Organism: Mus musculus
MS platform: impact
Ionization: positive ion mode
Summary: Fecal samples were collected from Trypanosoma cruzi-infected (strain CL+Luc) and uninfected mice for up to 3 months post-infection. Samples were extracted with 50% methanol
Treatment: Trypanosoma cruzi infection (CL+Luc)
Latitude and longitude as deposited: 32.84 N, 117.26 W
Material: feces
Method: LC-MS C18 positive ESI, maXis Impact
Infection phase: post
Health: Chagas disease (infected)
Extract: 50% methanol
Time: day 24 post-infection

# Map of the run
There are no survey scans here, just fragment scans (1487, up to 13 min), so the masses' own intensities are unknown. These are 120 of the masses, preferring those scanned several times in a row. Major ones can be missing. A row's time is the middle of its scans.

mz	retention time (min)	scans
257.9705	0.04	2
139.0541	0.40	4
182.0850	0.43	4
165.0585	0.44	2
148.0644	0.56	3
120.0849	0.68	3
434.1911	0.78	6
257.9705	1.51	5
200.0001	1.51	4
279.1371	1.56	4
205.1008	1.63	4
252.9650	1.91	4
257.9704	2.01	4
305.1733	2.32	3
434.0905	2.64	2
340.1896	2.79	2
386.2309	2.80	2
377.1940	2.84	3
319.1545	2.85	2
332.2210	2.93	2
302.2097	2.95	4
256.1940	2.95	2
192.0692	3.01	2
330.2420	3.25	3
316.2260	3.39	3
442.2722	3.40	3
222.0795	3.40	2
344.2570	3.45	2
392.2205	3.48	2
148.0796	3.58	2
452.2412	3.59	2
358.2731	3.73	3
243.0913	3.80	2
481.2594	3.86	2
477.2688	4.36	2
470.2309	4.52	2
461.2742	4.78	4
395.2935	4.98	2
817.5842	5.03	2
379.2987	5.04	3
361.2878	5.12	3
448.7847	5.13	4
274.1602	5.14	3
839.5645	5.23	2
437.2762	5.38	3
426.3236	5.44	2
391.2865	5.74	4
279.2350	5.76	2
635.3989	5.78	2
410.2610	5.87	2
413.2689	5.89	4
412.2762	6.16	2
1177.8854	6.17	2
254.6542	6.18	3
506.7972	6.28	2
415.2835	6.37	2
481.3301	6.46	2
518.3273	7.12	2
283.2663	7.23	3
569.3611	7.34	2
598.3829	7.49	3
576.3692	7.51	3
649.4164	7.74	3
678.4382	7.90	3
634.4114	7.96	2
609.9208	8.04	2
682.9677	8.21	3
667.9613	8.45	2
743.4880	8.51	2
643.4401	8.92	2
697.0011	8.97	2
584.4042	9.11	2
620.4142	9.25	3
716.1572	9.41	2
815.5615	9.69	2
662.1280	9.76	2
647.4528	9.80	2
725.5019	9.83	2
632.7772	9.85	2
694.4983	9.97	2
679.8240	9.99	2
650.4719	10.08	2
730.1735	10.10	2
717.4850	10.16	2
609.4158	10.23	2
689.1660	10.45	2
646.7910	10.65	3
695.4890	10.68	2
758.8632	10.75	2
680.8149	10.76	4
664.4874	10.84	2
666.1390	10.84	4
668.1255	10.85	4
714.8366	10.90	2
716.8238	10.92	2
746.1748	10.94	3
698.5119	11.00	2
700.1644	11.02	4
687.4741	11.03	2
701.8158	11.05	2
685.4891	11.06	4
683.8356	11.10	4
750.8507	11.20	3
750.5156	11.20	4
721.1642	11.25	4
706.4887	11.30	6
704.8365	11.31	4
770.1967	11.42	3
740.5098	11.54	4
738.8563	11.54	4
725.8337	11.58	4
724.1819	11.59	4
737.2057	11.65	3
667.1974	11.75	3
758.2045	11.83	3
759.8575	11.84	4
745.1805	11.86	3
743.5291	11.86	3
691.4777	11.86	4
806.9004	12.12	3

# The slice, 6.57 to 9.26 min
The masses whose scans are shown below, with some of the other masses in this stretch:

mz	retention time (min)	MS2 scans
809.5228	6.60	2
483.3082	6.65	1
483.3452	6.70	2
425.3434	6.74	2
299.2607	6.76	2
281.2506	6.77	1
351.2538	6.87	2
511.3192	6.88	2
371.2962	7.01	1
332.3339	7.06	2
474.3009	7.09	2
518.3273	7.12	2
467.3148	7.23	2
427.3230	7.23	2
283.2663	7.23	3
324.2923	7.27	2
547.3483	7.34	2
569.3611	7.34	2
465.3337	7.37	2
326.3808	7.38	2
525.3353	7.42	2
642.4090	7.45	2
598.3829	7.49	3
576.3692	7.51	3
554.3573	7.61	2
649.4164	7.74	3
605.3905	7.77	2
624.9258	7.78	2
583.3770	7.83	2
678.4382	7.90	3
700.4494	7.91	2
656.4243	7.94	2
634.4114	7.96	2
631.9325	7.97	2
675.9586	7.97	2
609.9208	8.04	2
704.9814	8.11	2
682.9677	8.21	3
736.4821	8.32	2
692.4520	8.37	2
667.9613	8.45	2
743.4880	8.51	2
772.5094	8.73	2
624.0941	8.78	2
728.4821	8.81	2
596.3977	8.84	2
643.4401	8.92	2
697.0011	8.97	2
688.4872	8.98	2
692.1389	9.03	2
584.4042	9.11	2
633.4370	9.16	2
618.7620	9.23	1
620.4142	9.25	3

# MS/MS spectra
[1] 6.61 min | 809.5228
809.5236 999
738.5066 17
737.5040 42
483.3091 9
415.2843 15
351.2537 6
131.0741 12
Ion formula probably C39H78NaO15+. Another ion of the same compound would help confirm this.

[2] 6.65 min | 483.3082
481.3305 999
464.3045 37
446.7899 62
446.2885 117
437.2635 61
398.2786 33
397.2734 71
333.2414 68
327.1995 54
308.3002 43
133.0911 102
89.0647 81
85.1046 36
Ion formula probably C28H44NaO5+. Another ion of the same compound would help confirm this.

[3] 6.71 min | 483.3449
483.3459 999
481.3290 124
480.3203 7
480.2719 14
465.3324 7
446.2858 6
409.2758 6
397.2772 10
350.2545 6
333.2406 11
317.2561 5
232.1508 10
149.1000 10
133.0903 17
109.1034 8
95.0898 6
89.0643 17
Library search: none. Candidate ion formulas, none certain: C26H47N2O6+, score 0.52. Under C26H47N2O6+: peaks explained: 465.3324 C26H45N2O5+, 350.2545 C17H36NO6+, 333.2406 C16H33N2O5+.

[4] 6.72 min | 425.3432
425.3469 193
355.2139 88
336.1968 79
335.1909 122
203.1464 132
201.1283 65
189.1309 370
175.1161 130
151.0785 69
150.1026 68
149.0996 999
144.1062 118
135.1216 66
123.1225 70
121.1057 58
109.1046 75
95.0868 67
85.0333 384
Ion formula probably C29H45O2+. Much of the strong signal is not assigned to this ion.

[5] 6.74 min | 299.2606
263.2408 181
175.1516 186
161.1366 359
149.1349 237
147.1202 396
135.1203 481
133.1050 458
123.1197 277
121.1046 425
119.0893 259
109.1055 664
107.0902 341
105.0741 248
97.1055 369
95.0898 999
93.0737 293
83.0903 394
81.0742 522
Composition C18H35O3+; not identified further. This scan alone may not settle the call. Much of the strong signal is not assigned to this ion.

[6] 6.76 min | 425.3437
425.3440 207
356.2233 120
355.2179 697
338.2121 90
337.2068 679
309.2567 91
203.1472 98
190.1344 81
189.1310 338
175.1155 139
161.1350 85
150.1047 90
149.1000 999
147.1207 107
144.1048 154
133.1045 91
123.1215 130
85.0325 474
Ion formula probably C29H45O2+. Much of the strong signal is not assigned to this ion.

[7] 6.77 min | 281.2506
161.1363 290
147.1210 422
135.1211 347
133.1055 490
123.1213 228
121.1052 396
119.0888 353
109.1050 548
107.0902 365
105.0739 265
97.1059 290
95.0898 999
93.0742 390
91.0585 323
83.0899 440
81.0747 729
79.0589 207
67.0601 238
Composition C18H33O2+; not identified further. Much of the strong signal is not assigned to this ion.

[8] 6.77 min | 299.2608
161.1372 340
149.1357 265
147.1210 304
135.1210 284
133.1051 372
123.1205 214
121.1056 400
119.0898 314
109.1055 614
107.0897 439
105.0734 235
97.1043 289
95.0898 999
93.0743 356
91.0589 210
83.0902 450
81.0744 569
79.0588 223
Composition C18H35O3+; not identified further. This scan alone may not settle the call. Much of the strong signal is not assigned to this ion.

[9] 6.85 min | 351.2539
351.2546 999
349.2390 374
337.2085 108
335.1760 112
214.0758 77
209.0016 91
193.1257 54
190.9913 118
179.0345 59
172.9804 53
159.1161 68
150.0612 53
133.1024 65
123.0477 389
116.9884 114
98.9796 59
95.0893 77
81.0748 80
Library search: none. Formula: undetermined.

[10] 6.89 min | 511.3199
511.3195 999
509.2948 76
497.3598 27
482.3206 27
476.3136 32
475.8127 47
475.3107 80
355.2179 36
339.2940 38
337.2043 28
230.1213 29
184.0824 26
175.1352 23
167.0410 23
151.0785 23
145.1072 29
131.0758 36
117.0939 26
Ion formula probably C26H49NaO6P+. Another ion of the same compound would help confirm this.

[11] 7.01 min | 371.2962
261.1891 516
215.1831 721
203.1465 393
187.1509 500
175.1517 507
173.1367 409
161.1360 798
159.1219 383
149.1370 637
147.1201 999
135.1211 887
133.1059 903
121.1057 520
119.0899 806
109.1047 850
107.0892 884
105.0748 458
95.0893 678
Ion formula probably C25H39O2+. This scan alone may not settle the call. Much of the strong signal is not assigned to this ion.

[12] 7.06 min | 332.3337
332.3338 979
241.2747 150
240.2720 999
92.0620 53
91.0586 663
Composition C23H42N+; not identified further. This scan alone may not settle the call. Much of the strong signal is not assigned to this ion.

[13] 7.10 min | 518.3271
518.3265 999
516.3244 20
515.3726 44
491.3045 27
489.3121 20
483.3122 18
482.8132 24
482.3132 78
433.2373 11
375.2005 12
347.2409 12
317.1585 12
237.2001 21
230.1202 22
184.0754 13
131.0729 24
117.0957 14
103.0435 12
Ion formula probably C26H49NO7P+. This scan alone may not settle the call.

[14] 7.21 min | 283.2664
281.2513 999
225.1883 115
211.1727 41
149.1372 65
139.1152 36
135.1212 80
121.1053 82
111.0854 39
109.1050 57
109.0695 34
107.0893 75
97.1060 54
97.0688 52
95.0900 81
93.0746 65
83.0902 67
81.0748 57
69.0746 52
Ion formula probably C18H35O2+. Much of the strong signal is not assigned to this ion.

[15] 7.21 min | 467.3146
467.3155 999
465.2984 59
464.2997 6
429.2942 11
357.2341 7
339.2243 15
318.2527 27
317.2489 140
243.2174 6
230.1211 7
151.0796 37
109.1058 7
Ion formula probably C28H44NaO4+. This scan alone may not settle the call.

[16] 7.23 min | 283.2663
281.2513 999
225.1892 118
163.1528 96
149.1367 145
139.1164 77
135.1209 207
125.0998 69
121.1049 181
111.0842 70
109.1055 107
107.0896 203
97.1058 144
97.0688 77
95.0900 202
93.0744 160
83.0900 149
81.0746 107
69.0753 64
Ion formula probably C18H35O2+. Much of the strong signal is not assigned to this ion.

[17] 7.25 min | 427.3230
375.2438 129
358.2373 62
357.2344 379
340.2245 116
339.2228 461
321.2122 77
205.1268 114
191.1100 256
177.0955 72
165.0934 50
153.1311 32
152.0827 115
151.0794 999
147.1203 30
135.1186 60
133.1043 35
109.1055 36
Likely formula C28H42O3 ([M+H]+, ion C28H43O3+). Much of the strong signal is not assigned to this ion.

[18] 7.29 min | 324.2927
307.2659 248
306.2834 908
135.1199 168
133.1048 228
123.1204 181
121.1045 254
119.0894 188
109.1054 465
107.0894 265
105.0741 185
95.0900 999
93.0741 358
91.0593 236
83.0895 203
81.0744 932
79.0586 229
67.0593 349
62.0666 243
Ion formula probably C20H38NO2+. This scan alone may not settle the call. Much of the strong signal is not assigned to this ion.

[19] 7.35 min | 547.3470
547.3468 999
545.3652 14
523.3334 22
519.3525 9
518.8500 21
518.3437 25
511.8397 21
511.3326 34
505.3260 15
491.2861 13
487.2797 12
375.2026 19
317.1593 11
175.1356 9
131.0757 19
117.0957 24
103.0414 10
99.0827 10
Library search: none. Formula: undetermined. Losses from the precursor: CO to 519.3525, C4H8 to 491.2861.

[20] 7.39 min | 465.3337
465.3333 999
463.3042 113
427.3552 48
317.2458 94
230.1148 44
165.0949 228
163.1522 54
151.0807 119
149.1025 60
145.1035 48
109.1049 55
Ion formula probably C29H46NaO3+. Another ion of the same compound would help confirm this.

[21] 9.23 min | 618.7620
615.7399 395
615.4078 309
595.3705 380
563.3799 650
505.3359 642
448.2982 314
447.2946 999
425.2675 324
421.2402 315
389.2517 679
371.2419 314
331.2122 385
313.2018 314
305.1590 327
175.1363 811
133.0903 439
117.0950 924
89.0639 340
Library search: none. Formula: undetermined.

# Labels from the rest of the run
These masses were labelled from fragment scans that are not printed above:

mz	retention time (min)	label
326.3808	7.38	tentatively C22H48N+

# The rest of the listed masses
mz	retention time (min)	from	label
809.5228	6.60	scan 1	tentatively C39H78NaO15+
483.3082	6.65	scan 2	tentatively C28H44NaO5+
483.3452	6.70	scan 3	unlabelled
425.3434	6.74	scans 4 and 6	tentatively C29H45O2+ (the spectrum may be mixed)
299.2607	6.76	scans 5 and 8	probably C18H35O3+ (the spectrum may be mixed)
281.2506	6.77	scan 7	probably C18H33O2+ (the spectrum may be mixed)
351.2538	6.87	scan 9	unlabelled
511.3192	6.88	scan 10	tentatively C26H49NaO6P+
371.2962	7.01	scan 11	tentatively C25H39O2+ (the spectrum may be mixed)
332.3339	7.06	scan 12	probably C23H42N+ (the spectrum may be mixed)
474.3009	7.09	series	probably an ethoxylated polymer, in a series with steps of C2H4O
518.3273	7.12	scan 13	tentatively C26H49NO7P+, in a PEG-type series, so probably a contaminant
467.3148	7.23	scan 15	tentatively C28H44NaO4+
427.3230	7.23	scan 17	probably C28H42O3 [M+H]+ (the spectrum may be mixed)
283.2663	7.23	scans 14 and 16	tentatively C18H35O2+ (the spectrum may be mixed)
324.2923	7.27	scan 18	tentatively C20H38NO2+ (the spectrum may be mixed)
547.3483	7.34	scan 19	unlabelled
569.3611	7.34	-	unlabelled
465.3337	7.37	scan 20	tentatively C29H46NaO3+
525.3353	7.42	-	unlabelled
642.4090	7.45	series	probably an ethoxylated polymer, in a series with steps of C2H4O
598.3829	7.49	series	probably an ethoxylated polymer, in a series with steps of C2H4O
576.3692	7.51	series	probably an ethoxylated polymer, in a series with steps of C2H4O
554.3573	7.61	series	probably an ethoxylated polymer, in a series with steps of C2H4O
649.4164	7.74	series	probably an ethoxylated polymer, in a series with steps of C2H4O
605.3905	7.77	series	probably an ethoxylated polymer, in a series with steps of C2H4O
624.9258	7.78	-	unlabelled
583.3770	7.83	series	probably an ethoxylated polymer, in a series with steps of C2H4O
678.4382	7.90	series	probably an ethoxylated polymer, in a series with steps of C2H4O
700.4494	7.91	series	probably an ethoxylated polymer, in a series with steps of C2H4O
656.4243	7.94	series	probably an ethoxylated polymer, in a series with steps of C2H4O
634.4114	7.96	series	probably an ethoxylated polymer, in a series with steps of C2H4O
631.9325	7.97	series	probably an ethoxylated polymer, in a series with steps of C2H4O
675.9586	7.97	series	probably an ethoxylated polymer, in a series with steps of C2H4O
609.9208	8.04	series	probably an ethoxylated polymer, in a series with steps of C2H4O
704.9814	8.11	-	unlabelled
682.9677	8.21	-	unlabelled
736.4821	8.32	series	probably an ethoxylated polymer, in a series with steps of C2H4O
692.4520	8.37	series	probably an ethoxylated polymer, in a series with steps of C2H4O
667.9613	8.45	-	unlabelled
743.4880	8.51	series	probably an ethoxylated polymer, in a series with steps of C2H4O
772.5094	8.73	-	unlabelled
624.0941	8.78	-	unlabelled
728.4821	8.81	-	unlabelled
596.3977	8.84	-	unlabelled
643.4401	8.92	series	probably an ethoxylated polymer, in a series with steps of C2H4O
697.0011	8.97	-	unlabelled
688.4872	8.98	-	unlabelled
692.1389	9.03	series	probably an ethoxylated polymer, in a series with steps of C2H4O
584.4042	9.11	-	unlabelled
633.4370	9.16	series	probably an ethoxylated polymer, in a series with steps of C2H4O
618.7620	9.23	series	probably an ethoxylated polymer, in a series with steps of C2H4O
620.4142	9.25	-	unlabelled